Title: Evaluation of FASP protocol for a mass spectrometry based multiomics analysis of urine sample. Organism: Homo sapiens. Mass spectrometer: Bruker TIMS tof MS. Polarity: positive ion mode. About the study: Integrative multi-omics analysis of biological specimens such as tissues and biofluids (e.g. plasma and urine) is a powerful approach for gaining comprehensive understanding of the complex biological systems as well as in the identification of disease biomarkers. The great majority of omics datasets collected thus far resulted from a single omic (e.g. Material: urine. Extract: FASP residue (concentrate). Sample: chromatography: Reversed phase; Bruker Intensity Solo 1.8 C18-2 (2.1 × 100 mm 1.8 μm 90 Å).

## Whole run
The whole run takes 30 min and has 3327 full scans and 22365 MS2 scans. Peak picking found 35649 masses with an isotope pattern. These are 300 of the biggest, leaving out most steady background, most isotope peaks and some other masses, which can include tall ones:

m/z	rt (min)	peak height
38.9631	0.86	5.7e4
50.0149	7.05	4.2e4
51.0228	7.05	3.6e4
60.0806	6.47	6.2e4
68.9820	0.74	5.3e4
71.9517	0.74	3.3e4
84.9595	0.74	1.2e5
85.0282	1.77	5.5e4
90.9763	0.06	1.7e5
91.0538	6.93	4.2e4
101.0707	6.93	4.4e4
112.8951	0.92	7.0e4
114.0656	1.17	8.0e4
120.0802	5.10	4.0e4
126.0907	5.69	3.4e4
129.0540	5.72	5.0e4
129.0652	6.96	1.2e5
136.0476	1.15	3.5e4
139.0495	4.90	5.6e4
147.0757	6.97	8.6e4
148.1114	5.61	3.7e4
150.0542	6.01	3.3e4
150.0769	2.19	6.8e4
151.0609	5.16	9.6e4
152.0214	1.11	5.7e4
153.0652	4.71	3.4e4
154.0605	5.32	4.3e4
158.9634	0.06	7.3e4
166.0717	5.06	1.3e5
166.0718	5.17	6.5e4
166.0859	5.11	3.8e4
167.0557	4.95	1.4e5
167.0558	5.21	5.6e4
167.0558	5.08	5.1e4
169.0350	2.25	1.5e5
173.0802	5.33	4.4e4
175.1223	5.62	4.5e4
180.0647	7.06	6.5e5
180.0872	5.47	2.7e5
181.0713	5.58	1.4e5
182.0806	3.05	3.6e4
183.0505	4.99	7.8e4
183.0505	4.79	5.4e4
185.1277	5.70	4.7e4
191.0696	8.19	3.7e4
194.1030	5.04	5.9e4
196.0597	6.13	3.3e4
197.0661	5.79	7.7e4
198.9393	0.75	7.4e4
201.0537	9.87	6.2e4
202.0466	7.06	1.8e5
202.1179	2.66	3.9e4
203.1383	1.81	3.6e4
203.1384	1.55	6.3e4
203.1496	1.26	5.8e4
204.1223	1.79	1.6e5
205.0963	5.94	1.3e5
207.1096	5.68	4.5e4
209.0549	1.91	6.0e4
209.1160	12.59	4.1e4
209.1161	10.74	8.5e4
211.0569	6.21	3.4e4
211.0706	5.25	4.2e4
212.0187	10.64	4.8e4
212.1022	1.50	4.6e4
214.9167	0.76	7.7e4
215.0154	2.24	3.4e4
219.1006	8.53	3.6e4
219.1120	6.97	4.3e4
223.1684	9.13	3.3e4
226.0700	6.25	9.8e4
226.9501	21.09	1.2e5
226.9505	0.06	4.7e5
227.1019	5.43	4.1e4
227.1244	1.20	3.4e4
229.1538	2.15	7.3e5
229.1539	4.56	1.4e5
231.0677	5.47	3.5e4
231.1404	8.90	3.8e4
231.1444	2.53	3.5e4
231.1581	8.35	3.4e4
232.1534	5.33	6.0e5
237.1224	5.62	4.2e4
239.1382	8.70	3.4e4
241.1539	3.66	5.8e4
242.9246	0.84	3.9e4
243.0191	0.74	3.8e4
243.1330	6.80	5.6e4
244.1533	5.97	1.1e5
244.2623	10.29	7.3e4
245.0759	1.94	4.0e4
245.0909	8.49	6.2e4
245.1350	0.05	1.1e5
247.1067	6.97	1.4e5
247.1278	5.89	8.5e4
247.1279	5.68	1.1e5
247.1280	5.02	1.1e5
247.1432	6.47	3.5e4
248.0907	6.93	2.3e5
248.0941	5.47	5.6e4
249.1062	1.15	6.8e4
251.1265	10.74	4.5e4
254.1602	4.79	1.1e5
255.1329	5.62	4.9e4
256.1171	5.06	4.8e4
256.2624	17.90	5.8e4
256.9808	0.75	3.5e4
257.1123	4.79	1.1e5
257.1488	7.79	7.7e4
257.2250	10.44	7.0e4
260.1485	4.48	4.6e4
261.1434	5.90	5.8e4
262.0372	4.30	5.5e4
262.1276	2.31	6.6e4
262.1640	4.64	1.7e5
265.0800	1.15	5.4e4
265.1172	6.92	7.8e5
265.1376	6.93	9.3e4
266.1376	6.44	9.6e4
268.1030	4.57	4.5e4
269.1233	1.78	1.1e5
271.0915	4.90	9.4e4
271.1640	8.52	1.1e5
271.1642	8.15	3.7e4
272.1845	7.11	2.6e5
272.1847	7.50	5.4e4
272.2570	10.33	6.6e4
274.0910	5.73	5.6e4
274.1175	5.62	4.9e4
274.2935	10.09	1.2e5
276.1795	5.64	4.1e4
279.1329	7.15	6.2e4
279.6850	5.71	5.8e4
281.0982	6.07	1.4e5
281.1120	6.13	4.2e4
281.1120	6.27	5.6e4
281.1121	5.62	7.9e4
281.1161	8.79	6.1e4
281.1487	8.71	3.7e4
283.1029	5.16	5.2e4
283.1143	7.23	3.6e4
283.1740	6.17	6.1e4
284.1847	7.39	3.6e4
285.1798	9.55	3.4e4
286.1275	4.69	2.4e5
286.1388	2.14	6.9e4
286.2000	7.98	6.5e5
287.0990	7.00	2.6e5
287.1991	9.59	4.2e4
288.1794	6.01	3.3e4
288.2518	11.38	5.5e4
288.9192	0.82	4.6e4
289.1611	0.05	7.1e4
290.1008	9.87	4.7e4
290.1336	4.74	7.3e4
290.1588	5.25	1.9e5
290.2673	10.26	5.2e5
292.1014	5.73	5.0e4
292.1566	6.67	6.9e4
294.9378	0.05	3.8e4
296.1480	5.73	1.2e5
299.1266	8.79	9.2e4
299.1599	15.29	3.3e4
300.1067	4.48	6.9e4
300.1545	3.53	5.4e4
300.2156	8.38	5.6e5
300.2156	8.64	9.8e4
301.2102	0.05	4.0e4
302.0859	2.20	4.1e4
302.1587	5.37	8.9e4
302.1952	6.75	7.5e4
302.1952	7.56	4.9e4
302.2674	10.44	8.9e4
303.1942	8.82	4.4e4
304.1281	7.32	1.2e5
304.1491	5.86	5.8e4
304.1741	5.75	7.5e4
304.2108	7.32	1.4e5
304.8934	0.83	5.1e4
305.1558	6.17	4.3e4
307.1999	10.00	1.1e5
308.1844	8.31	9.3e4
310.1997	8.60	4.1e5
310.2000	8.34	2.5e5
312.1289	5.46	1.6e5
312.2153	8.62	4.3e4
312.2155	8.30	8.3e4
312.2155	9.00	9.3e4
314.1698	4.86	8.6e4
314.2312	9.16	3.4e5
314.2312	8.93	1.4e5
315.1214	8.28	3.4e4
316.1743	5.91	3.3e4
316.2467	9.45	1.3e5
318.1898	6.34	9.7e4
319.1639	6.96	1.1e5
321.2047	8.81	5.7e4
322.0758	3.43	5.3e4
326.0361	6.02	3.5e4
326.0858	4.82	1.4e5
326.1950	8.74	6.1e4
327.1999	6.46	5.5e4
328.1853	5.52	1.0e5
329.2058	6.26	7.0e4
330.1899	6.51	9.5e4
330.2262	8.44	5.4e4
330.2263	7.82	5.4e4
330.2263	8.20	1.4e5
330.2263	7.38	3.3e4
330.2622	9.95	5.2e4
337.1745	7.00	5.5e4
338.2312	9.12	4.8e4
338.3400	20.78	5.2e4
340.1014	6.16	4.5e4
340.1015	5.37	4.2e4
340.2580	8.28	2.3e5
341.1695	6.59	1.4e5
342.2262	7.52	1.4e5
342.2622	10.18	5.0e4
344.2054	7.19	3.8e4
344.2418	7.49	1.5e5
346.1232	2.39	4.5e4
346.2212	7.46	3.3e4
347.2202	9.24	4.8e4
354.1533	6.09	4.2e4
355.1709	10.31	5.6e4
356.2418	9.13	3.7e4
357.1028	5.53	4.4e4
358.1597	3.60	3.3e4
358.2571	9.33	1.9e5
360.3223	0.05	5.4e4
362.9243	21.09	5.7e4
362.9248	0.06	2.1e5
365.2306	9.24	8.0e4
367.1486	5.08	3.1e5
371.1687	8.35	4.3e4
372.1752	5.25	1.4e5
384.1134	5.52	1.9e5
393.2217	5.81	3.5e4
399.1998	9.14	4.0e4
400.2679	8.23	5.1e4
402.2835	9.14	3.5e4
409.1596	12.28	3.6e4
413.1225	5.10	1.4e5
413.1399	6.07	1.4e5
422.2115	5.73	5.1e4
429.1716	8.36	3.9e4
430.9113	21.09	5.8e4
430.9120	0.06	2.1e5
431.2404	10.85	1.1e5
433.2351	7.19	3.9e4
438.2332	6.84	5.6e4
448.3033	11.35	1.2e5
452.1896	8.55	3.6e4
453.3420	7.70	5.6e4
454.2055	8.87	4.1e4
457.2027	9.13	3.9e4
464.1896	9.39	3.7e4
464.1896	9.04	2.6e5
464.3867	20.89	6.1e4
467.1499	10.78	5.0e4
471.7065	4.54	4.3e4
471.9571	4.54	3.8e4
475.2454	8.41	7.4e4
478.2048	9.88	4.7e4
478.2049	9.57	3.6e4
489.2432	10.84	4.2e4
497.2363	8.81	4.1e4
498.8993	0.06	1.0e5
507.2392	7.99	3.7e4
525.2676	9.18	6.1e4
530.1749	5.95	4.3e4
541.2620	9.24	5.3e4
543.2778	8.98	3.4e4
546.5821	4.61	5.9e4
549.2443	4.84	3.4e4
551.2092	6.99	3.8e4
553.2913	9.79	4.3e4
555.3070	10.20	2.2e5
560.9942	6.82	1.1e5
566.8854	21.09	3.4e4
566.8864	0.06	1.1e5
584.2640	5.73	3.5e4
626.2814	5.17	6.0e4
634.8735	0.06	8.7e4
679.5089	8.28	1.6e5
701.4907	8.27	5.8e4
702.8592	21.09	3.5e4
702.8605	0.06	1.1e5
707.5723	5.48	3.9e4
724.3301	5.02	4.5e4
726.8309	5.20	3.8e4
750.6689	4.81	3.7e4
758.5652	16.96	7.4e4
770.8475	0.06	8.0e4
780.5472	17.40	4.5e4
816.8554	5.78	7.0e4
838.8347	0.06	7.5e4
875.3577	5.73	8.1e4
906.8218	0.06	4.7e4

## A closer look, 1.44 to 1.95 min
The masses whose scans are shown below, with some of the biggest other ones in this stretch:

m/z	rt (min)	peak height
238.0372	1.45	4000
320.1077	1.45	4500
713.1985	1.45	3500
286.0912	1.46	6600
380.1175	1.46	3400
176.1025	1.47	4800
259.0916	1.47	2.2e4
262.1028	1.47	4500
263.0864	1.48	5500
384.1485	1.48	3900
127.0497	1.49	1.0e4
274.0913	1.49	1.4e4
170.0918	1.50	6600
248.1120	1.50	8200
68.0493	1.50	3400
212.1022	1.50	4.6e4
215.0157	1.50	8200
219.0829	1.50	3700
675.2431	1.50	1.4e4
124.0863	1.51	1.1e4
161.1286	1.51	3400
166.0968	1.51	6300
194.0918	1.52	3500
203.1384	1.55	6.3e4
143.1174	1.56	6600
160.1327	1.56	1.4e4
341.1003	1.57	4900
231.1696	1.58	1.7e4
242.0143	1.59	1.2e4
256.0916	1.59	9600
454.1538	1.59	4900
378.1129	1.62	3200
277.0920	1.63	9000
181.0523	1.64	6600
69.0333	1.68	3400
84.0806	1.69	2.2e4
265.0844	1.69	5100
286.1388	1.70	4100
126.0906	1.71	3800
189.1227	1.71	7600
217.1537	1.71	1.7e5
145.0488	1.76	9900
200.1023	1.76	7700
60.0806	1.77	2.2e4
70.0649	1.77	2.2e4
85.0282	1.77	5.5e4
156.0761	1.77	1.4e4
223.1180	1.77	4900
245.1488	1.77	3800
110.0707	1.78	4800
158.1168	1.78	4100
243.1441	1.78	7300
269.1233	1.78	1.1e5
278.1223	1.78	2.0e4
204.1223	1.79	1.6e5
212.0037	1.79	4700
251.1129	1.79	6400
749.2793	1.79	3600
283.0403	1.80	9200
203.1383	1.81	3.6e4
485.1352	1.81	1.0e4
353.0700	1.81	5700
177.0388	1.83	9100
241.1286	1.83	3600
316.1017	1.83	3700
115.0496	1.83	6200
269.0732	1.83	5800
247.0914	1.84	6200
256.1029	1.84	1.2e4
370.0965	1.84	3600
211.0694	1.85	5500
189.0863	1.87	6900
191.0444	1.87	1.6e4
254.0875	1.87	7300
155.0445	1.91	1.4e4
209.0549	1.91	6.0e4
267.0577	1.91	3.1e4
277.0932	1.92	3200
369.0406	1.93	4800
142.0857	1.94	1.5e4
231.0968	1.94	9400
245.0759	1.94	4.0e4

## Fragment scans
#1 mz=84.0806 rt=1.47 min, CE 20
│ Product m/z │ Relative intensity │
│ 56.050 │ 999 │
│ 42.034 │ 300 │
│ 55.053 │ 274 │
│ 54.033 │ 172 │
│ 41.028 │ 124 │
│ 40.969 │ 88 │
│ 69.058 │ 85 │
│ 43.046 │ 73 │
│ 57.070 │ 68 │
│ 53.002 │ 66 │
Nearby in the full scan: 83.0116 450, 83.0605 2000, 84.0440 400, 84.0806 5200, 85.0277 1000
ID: Likely formula C5H9N ([M+H]+, ion C5H10N+).
Peak assignments:
- 42.034 C2H4N+ (loss of C3H6)
- 54.033 C3H4N+ (loss of C2H6)
- 56.050 C3H6N+ (loss of C2H4)
- 57.070 C4H9+ (loss of HCN)

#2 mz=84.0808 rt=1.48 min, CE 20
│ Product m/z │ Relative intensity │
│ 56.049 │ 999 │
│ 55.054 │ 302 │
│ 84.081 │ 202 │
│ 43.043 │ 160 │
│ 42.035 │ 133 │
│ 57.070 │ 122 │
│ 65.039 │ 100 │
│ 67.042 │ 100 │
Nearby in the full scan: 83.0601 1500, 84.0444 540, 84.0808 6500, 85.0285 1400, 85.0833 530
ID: Composition C5H10N+; not identified further.
Peak assignments:
- 55.054 C4H7+ (loss of CH3N)
- 56.049 C3H6N+ (loss of C2H4)
- 57.070 C4H9+ (loss of HCN)
- 84.081 precursor

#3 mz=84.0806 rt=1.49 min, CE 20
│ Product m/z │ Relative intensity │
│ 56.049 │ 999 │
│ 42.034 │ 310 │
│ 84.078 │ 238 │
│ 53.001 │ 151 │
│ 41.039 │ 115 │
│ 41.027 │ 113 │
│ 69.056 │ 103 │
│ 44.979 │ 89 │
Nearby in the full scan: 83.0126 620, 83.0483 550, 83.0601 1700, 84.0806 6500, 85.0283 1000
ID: Composition C5H10N+; not identified further.
Peak assignments:
- 41.039 C3H5+ (loss of C2H5N)
- 42.034 C2H4N+ (loss of C3H6)
- 56.049 C3H6N+ (loss of C2H4)

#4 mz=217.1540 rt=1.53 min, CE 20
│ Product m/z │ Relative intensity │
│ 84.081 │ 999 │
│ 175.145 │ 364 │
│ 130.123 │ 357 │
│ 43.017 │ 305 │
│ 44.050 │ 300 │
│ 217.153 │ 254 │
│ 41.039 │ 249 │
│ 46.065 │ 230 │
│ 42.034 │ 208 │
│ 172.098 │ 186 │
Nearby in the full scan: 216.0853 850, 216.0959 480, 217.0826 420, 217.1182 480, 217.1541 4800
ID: Best ion formula, uncertain: C10H21N2O3+.
Peak assignments:
- 41.039 C3H5+
- 42.034 C2H4N+
- 43.017 C2H3O+
- 46.065 C2H8N+
- 84.081 C5H10N+
- 217.153 precursor

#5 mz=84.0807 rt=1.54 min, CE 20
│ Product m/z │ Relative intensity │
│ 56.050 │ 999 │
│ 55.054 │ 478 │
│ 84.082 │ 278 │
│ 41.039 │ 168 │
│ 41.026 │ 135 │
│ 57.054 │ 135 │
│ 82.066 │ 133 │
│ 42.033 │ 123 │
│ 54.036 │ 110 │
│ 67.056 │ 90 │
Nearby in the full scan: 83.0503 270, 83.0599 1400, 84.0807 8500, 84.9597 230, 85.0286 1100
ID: Elutes with scan 4, whose fragments include this mass, so it may be a piece formed before the scan. From this scan alone: Composition C5H10N+; not identified further. Possibly formed in the source.
Peak assignments:
- 41.039 C3H5+ (loss of C2H5N)
- 42.033 C2H4N+ (loss of C3H6)
- 55.054 C4H7+ (loss of CH3N)
- 56.050 C3H6N+ (loss of C2H4)

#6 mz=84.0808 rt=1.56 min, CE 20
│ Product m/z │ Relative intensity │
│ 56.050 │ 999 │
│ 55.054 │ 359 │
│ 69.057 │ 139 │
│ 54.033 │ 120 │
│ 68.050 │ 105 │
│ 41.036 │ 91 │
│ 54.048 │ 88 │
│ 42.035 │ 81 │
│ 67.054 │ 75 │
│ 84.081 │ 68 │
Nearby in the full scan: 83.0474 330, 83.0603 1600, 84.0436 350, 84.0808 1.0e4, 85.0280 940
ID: Appears at about the same time as scan 4, whose fragments include this mass, so it may be a piece broken off in the ion source. From this scan alone: Composition C5H10N+; not identified further. Possibly formed in the source.
Peak assignments:
- 54.033 C3H4N+ (loss of C2H6)
- 55.054 C4H7+ (loss of CH3N)
- 56.050 C3H6N+ (loss of C2H4)
- 67.054 C5H7+ (loss of NH3)
- 68.050 C4H6N+ (loss of CH4)
- 84.081 precursor

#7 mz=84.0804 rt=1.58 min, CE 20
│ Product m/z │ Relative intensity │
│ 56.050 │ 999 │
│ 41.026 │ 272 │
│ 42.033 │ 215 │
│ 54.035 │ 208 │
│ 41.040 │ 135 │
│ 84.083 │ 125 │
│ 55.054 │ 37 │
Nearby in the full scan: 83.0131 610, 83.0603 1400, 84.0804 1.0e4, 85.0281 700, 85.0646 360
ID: Appears at about the same time as scan 4, which has this ion among its fragments, so it may be a piece formed before the scan. From this scan alone: Composition C5H10N+; not identified further. Possibly formed in the source.
Peak assignments:
- 56.050 C3H6N+ (loss of C2H4)

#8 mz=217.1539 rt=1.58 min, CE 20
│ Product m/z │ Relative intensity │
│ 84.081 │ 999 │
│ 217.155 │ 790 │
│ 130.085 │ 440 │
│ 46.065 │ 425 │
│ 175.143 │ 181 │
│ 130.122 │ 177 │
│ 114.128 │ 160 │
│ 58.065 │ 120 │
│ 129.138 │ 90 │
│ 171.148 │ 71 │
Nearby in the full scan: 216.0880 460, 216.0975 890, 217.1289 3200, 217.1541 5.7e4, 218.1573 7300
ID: Tentatively N2-acetyl,N6,N6-dimethyllysine, CC(=O)NC(CCCCN(C)C)C(=O)O (C10H20N2O3, [M+H]+). Class: Carboxylic acids and derivatives.
Peak assignments:
- 46.065 C2H8N+
- 58.065 C3H8N+
- 84.081 C5H10N+
- 129.138 C7H17N2+ (loss of C3H4O3)
- 130.085 C6H12NO2+ (loss of C4H9NO)
- 130.122 C7H16NO+ (loss of C3H5NO2)
- 171.148 C9H19N2O+ (loss of CH2O2)
- 175.143 C8H19N2O2+ (loss of C2H2O)
- 217.155 precursor
Candidates for C10H20N2O3 [M+H]+, with the chance of each:
- N2-acetyl,N6,N6-dimethyllysine, CC(=O)NC(CCCCN(C)C)C(=O)O (64%)
- other (36%)

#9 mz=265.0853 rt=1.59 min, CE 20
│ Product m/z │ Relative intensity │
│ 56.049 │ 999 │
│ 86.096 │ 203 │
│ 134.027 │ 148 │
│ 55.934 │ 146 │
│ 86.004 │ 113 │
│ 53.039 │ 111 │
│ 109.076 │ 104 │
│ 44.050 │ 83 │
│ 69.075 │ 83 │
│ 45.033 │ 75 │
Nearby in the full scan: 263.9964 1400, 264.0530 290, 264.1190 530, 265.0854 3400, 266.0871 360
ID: Fragments with one fitting formula: 109.076 C6H9N2+, 86.096 C5H12N+, 56.049 C3H6N+, 53.039 C4H5+, 45.033 C2H5O+, 44.050 C2H6N+. Often a marker: 86.096 (leucine or isoleucine immonium); isomers are possible. Candidate ion formulas, none certain: C10H13N6OS+, score 0.12.

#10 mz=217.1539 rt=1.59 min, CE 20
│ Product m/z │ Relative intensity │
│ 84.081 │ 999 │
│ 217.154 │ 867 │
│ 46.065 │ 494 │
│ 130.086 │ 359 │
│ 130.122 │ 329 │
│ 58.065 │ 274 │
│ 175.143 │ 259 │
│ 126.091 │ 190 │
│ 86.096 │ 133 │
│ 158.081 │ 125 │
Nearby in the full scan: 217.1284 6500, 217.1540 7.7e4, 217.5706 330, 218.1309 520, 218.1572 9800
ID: Tentatively N2-acetyl,N6,N6-dimethyllysine, CC(=O)NC(CCCCN(C)C)C(=O)O (C10H20N2O3, [M+H]+). Class: Carboxylic acids and derivatives.
Peak assignments:
- 46.065 C2H8N+
- 58.065 C3H8N+
- 84.081 C5H10N+
- 86.096 C5H12N+
- 126.091 C7H12NO+ (loss of C3H9NO2)
- 130.086 C6H12NO2+ (loss of C4H9NO)
- 130.122 C7H16NO+ (loss of C3H5NO2)
- 158.081 C7H12NO3+ (loss of C3H9N)
- 175.143 C8H19N2O2+ (loss of C2H2O)
- 217.154 precursor
Candidates for C10H20N2O3 [M+H]+, with the chance of each:
- N2-acetyl,N6,N6-dimethyllysine, CC(=O)NC(CCCCN(C)C)C(=O)O (65%)
- other (35%)

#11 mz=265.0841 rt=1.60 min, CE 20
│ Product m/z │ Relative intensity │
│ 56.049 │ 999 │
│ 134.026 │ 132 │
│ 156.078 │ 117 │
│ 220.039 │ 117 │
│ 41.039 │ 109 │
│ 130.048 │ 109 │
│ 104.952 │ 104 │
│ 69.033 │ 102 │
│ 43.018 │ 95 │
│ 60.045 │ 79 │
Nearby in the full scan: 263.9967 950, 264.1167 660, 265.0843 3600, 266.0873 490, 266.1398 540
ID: Fragments with one fitting formula: 56.049 C3H6N+, 43.018 C2H3O+, 41.039 C3H5+. Candidate ion formulas, none certain: C9H17N2O5S+, score 0.41.

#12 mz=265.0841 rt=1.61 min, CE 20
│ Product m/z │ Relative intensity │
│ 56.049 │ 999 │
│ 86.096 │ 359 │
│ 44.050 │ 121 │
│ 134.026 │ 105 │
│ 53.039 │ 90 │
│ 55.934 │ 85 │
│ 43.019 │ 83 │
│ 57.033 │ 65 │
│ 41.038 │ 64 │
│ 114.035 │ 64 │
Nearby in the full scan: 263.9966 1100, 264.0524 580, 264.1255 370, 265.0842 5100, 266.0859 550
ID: Best ion formula, uncertain: C9H17N2O5S+. Class: Carboxylic acids and derivatives.
Peak assignments:
- 41.038 C3H5+
- 44.050 C2H6N+
- 53.039 C4H5+
- 56.049 C3H6N+
- 57.033 C3H5O+
- 86.096 C5H12N+
- 134.026 C4H8NO2S+

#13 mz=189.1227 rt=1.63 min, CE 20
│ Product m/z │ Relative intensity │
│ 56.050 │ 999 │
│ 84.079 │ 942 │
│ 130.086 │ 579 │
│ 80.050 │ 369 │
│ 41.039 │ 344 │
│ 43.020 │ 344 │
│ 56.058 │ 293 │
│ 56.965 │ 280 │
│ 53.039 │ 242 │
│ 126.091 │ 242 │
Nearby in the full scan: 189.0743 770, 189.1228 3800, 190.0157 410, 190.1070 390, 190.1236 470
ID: Likely formula C8H16N2O3 ([M+H]+, ion C8H17N2O3+).

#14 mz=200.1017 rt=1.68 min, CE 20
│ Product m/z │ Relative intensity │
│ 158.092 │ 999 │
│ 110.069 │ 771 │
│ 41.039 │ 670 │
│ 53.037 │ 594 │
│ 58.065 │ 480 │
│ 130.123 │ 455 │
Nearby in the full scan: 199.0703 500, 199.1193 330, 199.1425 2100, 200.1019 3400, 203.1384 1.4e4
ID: Tentatively Acetylcitrulline, CC(=O)NC(CCCNC(N)=O)C(=O)O or a related isomer (C8H15N3O4, [M+H-H2O]+). Class: Carboxylic acids and derivatives. A better scan would help confirm this.
Peak assignments:
- 41.039 C3H5+
- 58.065 C3H8N+
- 158.092 C6H12N3O2+ (loss of C2H2O)
Candidates for C8H15N3O4 [M+H-H2O]+, with the chance of each:
- Acetylcitrulline, CC(=O)NC(CCCNC(N)=O)C(=O)O (36%)
- other (64%)

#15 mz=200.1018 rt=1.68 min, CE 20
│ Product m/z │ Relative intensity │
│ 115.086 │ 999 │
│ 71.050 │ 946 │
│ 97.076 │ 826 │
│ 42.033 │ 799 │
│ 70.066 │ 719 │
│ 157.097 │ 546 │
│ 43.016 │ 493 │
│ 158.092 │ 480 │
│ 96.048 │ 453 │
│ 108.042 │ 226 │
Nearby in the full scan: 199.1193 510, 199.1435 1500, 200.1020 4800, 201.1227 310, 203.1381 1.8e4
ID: Tentatively Acetylcitrulline, CC(=O)NC(CCCNC(N)=O)C(=O)O or a related isomer (C8H15N3O4, [M+H-H2O]+). Class: Carboxylic acids and derivatives.
Peak assignments:
- 70.066 C4H8N+
- 71.050 C4H7O+
- 97.076 C5H9N2+
- 115.086 C5H11N2O+ (loss of C3H3NO2)
- 157.097 C7H13N2O2+ (loss of HNCO)
- 158.092 C6H12N3O2+ (loss of C2H2O)
Candidates for C8H15N3O4 [M+H-H2O]+, with the chance of each:
- Acetylcitrulline, CC(=O)NC(CCCNC(N)=O)C(=O)O (44%)
- other (56%)

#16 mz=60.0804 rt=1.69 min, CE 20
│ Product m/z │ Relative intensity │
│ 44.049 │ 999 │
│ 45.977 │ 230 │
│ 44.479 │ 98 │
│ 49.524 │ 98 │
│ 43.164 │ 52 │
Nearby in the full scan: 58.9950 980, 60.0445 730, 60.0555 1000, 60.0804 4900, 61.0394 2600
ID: Composition C3H10N+; not identified further. A better scan would help confirm this.
Peak assignments:
- 44.049 C2H6N+ (loss of CH4)
Candidates for C3H9N [M+H]+, with the chance of each:
- Trimethylamine, CN(C)C (14%)
- Isopropylamine, CC(C)N (13%)
- Ethylmethylamine, CCNC (7%)
- Propylamine, CCCN (4%)
- other (62%)

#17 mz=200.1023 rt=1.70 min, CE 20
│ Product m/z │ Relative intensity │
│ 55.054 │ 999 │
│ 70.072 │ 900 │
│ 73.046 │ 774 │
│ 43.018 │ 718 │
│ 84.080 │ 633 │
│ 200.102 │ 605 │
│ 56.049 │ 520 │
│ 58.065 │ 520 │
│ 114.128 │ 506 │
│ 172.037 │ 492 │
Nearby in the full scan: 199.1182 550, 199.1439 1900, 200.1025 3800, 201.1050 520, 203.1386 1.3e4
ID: Tentatively Acetylcitrulline, CC(=O)NC(CCCNC(N)=O)C(=O)O or a related isomer (C8H15N3O4, [M+H-H2O]+). Class: Carboxylic acids and derivatives. A better scan would help confirm this.
Peak assignments:
- 43.018 C2H3O+
- 55.054 C4H7+
- 56.049 C3H6N+
- 58.065 C3H8N+
- 84.080 C5H10N+
- 200.102 precursor
Candidates for C8H15N3O4 [M+H-H2O]+, with the chance of each:
- Acetylcitrulline, CC(=O)NC(CCCNC(N)=O)C(=O)O (36%)
- other (64%)

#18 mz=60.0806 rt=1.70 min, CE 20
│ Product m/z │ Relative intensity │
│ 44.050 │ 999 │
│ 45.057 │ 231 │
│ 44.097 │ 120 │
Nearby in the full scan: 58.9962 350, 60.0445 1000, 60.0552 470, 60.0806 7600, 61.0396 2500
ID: Composition C3H10N+; not identified further. A better scan would help confirm this.
Peak assignments:
- 44.050 C2H6N+ (loss of CH4)
Candidates for C3H9N [M+H]+, with the chance of each:
- Trimethylamine, CN(C)C (14%)
- Isopropylamine, CC(C)N (13%)
- Ethylmethylamine, CCNC (7%)
- Propylamine, CCCN (4%)
- other (62%)

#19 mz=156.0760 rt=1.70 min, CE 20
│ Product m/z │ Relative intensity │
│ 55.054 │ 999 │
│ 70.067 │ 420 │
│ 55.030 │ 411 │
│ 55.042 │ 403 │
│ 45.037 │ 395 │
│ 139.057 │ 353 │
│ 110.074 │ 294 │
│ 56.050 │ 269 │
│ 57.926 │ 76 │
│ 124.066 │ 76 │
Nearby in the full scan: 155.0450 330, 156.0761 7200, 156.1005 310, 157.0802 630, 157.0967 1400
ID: Composition C6H10N3O2+; not identified further.
Peak assignments:
- 55.030 C2H3N2+
- 55.054 C4H7+
- 56.050 C3H6N+
Candidates for C6H9N3O2 [M+H]+, with the chance of each:
- histidine, NC(Cc1c[nH]cn1)C(=O)O (11%)
- 4-(2H-triazol-4-yl)butanoic acid, O=C(O)CCCc1cn[nH]n1 (3%)
- other (86%)

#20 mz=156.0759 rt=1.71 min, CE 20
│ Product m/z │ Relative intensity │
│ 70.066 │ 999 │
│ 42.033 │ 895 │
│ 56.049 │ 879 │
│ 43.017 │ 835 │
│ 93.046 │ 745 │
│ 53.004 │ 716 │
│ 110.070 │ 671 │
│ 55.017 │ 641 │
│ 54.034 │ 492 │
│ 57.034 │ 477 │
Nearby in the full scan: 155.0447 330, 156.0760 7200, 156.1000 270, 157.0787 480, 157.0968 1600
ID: Likely formula C6H9N3O2 ([M+H]+, ion C6H10N3O2+). Class: Carboxylic acids and derivatives.
Peak assignments:
- 42.033 C2H4N+
- 43.017 C2H3O+
- 54.034 C3H4N+
- 55.017 C3H3O+
- 56.049 C3H6N+
- 57.034 C3H5O+ (loss of C3H5N3O)
- 70.066 C4H8N+ (loss of C2H2N2O2)
- 110.070 C5H8N3+ (loss of CH2O2)
Candidates for C6H9N3O2 [M+H]+, with the chance of each:
- histidine, NC(Cc1c[nH]cn1)C(=O)O (49%)
- medazomide, CN1N=C(C(N)=O)CCC1=O (5%)
- 4-azido-6,8-dioxabicyclo[3.2.1]octane, [N-]=[N+]=NC1CCC2COC1O2 (4%)
- other (42%)

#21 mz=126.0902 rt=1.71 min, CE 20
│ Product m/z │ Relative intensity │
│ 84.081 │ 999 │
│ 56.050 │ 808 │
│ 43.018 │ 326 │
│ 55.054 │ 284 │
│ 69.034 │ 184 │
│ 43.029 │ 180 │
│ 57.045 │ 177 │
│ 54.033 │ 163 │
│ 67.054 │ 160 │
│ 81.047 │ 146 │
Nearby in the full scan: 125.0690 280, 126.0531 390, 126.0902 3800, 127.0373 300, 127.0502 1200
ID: Comes out with scan 10, which has this ion among its fragments, so it may be a piece broken off in the ion source. Without that clue: Composition C7H12NO+; not identified further. A better scan would help confirm this.
Peak assignments:
- 43.018 C2H3O+ (loss of C5H9N)
- 54.033 C3H4N+ (loss of C4H8O)
- 55.054 C4H7+ (loss of C3H5NO)
- 56.050 C3H6N+ (loss of C4H6O)
- 67.054 C5H7+ (loss of C2H5NO)
- 69.034 C4H5O+ (loss of C3H7N)
- 84.081 C5H10N+ (loss of C2H2O)

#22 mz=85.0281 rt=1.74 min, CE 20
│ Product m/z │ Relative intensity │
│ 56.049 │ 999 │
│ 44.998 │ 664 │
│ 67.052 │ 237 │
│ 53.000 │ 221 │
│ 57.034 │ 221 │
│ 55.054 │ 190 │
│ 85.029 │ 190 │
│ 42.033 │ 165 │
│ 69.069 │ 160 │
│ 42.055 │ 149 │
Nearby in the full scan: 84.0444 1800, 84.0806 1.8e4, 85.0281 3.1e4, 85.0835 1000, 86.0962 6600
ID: Composition C4H5O2+; not identified further. Possibly formed in the source. Some main peaks are unassigned, so the spectrum may be mixed.

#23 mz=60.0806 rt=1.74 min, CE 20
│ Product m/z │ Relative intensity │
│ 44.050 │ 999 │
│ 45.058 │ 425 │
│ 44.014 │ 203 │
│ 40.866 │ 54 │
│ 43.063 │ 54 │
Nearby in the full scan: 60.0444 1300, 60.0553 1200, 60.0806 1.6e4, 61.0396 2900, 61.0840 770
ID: Composition C3H10N+; not identified further. A better scan would help confirm this.
Peak assignments:
- 44.050 C2H6N+ (loss of CH4)
Candidates for C3H9N [M+H]+, with the chance of each:
- Trimethylamine, CN(C)C (14%)
- Isopropylamine, CC(C)N (13%)
- Ethylmethylamine, CCNC (7%)
- Propylamine, CCCN (4%)
- other (62%)

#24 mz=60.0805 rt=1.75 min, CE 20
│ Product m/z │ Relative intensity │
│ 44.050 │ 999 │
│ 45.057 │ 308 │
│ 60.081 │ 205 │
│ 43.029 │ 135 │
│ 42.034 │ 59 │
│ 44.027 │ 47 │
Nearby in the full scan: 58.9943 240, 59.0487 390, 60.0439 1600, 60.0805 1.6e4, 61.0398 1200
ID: Composition C3H10N+; not identified further. A better scan would help confirm this.
Peak assignments:
- 44.050 C2H6N+ (loss of CH4)
- 60.081 precursor
Candidates for C3H9N [M+H]+, with the chance of each:
- Trimethylamine, CN(C)C (14%)
- Isopropylamine, CC(C)N (13%)
- Ethylmethylamine, CCNC (7%)
- Propylamine, CCCN (4%)
- other (62%)

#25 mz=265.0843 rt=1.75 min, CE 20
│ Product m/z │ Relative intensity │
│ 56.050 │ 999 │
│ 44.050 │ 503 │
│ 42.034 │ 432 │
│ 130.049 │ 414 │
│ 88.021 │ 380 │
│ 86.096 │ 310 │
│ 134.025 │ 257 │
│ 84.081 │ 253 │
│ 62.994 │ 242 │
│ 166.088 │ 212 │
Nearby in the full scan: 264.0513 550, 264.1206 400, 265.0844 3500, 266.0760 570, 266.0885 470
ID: Fragments with one fitting formula: 130.049 C5H8NO3+, 86.096 C5H12N+, 56.050 C3H6N+, 44.050 C2H6N+, 42.034 C2H4N+. Often a marker: 86.096 (leucine or isoleucine immonium); isomers are possible. Candidate ion formulas, none certain: C9H17N2O5S+, score 0.40.

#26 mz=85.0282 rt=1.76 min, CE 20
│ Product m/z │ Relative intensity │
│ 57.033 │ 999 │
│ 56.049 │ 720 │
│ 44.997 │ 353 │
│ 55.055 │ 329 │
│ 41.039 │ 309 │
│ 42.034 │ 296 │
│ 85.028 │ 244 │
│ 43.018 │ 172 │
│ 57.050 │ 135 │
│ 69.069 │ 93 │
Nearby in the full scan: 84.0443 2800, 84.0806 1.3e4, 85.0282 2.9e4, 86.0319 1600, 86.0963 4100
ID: Composition C4H5O2+; not identified further. Possibly formed in the source.
Peak assignments:
- 41.039 C3H5+ (loss of CO2)
- 43.018 C2H3O+ (loss of C2H2O)
- 44.997 CHO2+ (loss of C3H4)
- 57.033 C3H5O+ (loss of CO)
- 85.028 precursor

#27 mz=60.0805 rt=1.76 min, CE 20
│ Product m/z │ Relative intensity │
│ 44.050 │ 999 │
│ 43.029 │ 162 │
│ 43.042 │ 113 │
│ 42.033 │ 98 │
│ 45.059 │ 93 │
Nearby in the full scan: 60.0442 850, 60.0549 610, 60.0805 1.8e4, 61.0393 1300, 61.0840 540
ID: Composition C3H10N+; not identified further. A better scan would help confirm this.
Peak assignments:
- 44.050 C2H6N+ (loss of CH4)
Candidates for C3H9N [M+H]+, with the chance of each:
- Trimethylamine, CN(C)C (14%)
- Isopropylamine, CC(C)N (13%)
- Ethylmethylamine, CCNC (7%)
- Propylamine, CCCN (4%)
- other (62%)

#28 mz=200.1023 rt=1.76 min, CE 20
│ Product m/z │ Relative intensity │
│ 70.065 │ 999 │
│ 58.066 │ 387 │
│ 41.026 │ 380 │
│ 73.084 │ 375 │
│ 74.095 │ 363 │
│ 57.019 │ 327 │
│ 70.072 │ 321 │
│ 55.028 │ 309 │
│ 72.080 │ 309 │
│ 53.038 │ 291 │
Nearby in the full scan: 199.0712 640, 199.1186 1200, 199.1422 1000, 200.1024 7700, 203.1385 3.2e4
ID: Tentatively Acetylcitrulline, CC(=O)NC(CCCNC(N)=O)C(=O)O or a related isomer (C8H15N3O4, [M+H-H2O]+). Class: Carboxylic acids and derivatives. A better scan would help confirm this.
Peak assignments:
- 53.038 C4H5+
- 58.066 C3H8N+
- 70.065 C4H8N+
- 72.080 C4H10N+
Candidates for C8H15N3O4 [M+H-H2O]+, with the chance of each:
- Acetylcitrulline, CC(=O)NC(CCCNC(N)=O)C(=O)O (36%)
- other (64%)

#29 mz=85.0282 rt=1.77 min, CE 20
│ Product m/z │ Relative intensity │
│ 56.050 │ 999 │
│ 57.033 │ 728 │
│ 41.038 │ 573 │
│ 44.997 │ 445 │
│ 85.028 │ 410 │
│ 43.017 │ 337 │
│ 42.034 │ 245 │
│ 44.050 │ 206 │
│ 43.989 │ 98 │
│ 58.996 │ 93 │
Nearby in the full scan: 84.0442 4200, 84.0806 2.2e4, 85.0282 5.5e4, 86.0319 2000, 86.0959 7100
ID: Composition C4H5O2+; not identified further. Possibly formed in the source.
Peak assignments:
- 41.038 C3H5+ (loss of CO2)
- 43.017 C2H3O+ (loss of C2H2O)
- 44.997 CHO2+ (loss of C3H4)
- 57.033 C3H5O+ (loss of CO)
- 85.028 precursor

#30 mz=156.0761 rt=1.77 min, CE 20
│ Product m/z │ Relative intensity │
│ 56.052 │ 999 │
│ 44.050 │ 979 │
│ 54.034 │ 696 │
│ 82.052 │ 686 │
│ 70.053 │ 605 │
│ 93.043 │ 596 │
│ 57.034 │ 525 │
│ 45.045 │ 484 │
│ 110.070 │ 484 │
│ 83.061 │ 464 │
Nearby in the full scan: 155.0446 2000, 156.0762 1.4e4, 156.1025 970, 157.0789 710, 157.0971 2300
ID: Composition C6H10N3O2+; not identified further. Class: Carboxylic acids and derivatives.
Peak assignments:
- 44.050 C2H6N+
- 54.034 C3H4N+
- 57.034 C3H5O+ (loss of C3H5N3O)
- 83.061 C4H7N2+ (loss of C2H3NO2)

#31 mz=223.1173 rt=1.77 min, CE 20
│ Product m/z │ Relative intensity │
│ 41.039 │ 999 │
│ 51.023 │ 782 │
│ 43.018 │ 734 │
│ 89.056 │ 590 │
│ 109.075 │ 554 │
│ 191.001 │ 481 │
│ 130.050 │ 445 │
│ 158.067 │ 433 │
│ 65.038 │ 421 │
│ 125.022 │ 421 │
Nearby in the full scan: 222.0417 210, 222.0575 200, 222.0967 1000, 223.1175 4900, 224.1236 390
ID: Fragments with one fitting formula: 109.075 C6H9N2+, 43.018 C2H3O+.

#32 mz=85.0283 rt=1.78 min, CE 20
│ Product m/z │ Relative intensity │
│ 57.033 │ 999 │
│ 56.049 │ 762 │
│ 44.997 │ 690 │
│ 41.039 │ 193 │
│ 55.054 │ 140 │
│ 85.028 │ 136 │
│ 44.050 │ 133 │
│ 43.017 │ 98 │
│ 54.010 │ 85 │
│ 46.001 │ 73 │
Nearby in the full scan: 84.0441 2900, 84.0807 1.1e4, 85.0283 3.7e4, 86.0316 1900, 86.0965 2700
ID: Composition C4H5O2+; not identified further. Possibly formed in the source.
Peak assignments:
- 41.039 C3H5+ (loss of CO2)
- 43.017 C2H3O+ (loss of C2H2O)
- 44.997 CHO2+ (loss of C3H4)
- 57.033 C3H5O+ (loss of CO)
- 85.028 precursor

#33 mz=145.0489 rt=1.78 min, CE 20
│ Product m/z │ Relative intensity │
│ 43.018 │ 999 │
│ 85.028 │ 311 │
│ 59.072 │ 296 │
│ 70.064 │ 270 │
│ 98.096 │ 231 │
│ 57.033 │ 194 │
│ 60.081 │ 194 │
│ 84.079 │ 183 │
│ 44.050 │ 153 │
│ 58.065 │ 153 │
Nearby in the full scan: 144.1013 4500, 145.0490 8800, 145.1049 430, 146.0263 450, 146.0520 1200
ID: Neutral losses: C2H4O2 to 85.028. Fragments with one fitting formula: 85.028 C4H5O2+, 43.018 C2H3O+. Often a marker: 85.028 (the acylcarnitine marker); isomers are possible.

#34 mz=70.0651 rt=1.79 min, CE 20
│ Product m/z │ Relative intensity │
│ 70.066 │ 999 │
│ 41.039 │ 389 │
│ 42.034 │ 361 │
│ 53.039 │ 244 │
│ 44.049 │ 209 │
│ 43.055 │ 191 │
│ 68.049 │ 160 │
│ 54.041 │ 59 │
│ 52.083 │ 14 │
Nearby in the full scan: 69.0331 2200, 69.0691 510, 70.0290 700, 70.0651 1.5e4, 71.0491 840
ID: Best ion formula, uncertain: C4H8N+.
Peak assignments:
- 41.039 C3H5+ (loss of CH3N)
- 42.034 C2H4N+ (loss of C2H4)
- 43.055 C3H7+ (loss of HCN)
- 44.049 C2H6N+ (loss of C2H2)
- 53.039 C4H5+ (loss of NH3)
- 70.066 precursor

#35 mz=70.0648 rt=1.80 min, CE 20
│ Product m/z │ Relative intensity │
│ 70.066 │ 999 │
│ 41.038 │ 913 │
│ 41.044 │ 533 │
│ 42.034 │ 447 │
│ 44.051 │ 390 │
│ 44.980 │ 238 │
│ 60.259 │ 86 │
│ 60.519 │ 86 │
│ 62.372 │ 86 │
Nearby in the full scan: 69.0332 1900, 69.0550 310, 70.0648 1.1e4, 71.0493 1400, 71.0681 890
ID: Likely formula C4H7N ([M+H]+, ion C4H8N+). A better scan would help confirm this.
Peak assignments:
- 41.038 C3H5+ (loss of CH3N)
- 42.034 C2H4N+ (loss of C2H4)
- 70.066 precursor
Candidates for C4H7N [M+H]+, with the chance of each:
- 1-Pyrroline, C1=NCCC1 (14%)
- 1-vinylaziridine, C=CN1CC1 (4%)
- 2-methylcyclopropan-1-imine, CC1CC1=N (3%)
- other (79%)

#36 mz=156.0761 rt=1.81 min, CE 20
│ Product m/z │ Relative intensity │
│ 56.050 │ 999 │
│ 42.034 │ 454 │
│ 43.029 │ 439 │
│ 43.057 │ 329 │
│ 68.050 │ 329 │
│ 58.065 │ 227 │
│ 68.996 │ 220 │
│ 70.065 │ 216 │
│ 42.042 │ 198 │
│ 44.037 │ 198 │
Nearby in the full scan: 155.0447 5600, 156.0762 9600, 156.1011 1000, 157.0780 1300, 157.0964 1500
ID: Composition C6H10N3O2+; not identified further.
Peak assignments:
- 42.034 C2H4N+
- 56.050 C3H6N+
- 58.065 C3H8N+ (loss of C3H2N2O2)
- 68.050 C4H6N+ (loss of C2H4N2O2)
- 68.996 C3HO2+ (loss of C3H9N3)
- 70.065 C4H8N+ (loss of C2H2N2O2)
Candidates for C6H9N3O2 [M+H]+, with the chance of each:
- medazomide, CN1N=C(C(N)=O)CCC1=O (39%)
- other (61%)

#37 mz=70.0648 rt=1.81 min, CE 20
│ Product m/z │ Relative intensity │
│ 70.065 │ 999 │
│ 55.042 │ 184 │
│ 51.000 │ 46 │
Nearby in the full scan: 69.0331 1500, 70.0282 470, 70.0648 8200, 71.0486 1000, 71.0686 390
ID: Likely formula C4H7N ([M+H]+, ion C4H8N+). A better scan would help confirm this.

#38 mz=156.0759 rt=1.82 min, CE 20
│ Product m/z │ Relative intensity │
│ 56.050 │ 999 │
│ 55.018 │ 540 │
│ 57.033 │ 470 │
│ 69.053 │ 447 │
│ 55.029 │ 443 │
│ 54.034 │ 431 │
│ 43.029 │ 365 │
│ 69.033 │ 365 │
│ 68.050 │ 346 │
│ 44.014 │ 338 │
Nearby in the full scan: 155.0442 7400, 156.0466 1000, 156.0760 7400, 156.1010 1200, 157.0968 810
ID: Best ion formula, uncertain: C6H10N3O2+.
Peak assignments:
- 54.034 C3H4N+
- 55.018 C3H3O+
- 55.029 C2H3N2+
- 56.050 C3H6N+
- 57.033 C3H5O+ (loss of C3H5N3O)
- 68.050 C4H6N+ (loss of C2H4N2O2)
- 69.033 C4H5O+ (loss of C2H5N3O)

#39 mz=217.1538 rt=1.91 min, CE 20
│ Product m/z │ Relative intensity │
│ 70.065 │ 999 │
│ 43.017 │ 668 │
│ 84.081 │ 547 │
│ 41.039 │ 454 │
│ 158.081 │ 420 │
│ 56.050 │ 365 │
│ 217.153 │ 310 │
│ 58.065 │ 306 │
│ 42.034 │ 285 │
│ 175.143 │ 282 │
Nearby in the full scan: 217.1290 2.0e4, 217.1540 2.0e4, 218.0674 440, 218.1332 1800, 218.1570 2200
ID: Best ion formula, uncertain: C10H21N2O3+. The spectrum may be mixed.
Peak assignments:
- 41.039 C3H5+
- 42.034 C2H4N+
- 43.017 C2H3O+
- 56.050 C3H6N+
- 58.065 C3H8N+
- 70.065 C4H8N+
- 84.081 C5H10N+
- 158.081 C7H12NO3+ (loss of C3H9N)
- 175.143 C8H19N2O2+ (loss of C2H2O)
- 217.153 precursor

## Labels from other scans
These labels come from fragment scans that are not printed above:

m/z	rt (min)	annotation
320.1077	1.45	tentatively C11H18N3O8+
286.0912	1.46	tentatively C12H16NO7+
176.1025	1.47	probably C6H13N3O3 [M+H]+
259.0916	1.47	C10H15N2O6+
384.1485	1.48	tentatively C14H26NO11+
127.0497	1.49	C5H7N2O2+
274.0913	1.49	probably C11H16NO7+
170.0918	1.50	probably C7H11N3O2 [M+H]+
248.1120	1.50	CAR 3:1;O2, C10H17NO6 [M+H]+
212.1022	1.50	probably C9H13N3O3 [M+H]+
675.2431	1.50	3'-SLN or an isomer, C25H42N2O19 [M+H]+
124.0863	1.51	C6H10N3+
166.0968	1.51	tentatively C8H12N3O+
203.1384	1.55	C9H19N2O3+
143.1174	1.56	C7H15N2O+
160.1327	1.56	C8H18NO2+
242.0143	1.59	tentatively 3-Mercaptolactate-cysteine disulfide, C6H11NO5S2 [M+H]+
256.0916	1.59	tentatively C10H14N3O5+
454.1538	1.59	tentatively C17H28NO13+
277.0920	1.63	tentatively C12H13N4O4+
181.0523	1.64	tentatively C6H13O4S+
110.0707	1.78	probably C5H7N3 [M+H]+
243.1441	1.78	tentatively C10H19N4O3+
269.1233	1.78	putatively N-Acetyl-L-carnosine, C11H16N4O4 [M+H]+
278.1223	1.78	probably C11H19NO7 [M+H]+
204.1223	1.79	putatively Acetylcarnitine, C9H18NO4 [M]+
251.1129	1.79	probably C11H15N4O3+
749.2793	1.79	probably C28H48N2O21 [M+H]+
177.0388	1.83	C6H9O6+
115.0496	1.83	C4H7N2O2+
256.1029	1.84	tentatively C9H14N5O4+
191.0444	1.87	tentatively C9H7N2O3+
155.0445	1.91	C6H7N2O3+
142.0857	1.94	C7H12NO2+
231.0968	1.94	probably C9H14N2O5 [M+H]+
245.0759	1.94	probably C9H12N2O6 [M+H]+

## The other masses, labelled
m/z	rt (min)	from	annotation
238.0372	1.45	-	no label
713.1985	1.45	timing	probably [M+K]+ of the molecule that gives 675.2431 (3'-SLN or an isomer)
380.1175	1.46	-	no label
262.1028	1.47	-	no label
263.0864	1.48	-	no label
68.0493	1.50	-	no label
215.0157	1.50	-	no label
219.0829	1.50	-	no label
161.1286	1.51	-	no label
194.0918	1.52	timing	probably [M+H-H2O]+ of the molecule that gives 212.1022 (C9H13N3O3)
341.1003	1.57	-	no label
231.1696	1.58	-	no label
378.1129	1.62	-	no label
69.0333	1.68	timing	probably an in-source fragment of the molecule that gives 126.0906 (C7H12NO+)
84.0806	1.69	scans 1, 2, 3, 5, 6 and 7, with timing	C5H10N+, probably an in-source fragment of the molecule that gives 217.1537 (tentatively N2-acetyl,N6,N6-dimethyllysine)
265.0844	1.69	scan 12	tentatively C9H17N2O5S+
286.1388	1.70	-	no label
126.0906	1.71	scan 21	probably C7H12NO+
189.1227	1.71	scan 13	probably C8H16N2O3 [M+H]+
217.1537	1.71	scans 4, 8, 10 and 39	tentatively N2-acetyl,N6,N6-dimethyllysine, C10H20N2O3 [M+H]+
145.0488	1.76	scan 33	no label
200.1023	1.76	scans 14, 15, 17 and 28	tentatively Acetylcitrulline or an isomer, C8H15N3O4 [M+H-H2O]+
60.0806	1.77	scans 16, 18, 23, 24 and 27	probably C3H10N+
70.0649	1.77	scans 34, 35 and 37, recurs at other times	probably C4H7N [M+H]+ (perhaps background, or a peak's tail)
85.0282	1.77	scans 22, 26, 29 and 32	probably C4H5O2+ (the spectrum may be mixed)
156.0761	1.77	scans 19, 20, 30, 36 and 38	probably C6H9N3O2 [M+H]+
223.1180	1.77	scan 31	no label
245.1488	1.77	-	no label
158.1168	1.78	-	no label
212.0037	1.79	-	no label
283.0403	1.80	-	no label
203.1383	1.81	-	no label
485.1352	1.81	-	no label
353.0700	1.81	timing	probably [2M+H]+ of the molecule that gives 177.0388 (C6H8O6)
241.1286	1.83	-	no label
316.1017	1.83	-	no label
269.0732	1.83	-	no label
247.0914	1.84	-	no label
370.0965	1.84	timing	probably [2M+NH4]+ of the molecule that gives 177.0388 (C6H8O6)
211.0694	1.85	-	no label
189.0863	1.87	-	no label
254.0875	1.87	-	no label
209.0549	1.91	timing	probably [M+H-2H2O]+ of the molecule that gives 245.0759 (C9H12N2O6)
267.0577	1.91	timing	probably [M+Na]+ of the molecule that gives 245.0759 (C9H12N2O6)
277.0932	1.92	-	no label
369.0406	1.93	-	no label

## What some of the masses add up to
- At 1.50 min, 2 masses probably come from one molecule, 3'-SLN or an isomer (C25H42N2O19): 675.2431 [M+H]+ and 713.1985 [M+K]+.
- At 1.50 min, 2 masses probably come from one molecule, C9H13N3O3: 212.1022 [M+H]+ and 194.0918 [M+H-H2O]+.
- At 1.71 min, 2 masses probably come from one molecule, tentatively N2-acetyl,N6,N6-dimethyllysine (C10H20N2O3): 217.1537 [M+H]+ and 84.0806 fragment.
- At 1.83 min, 3 masses probably come from one molecule, C6H8O6: 177.0388 [M+H]+, 353.0700 [2M+H]+ and 370.0965 [2M+NH4]+.
- At 1.94 min, 3 masses probably come from one molecule, C9H12N2O6: 245.0759 [M+H]+, 267.0577 [M+Na]+ and 209.0549 [M+H-2H2O]+.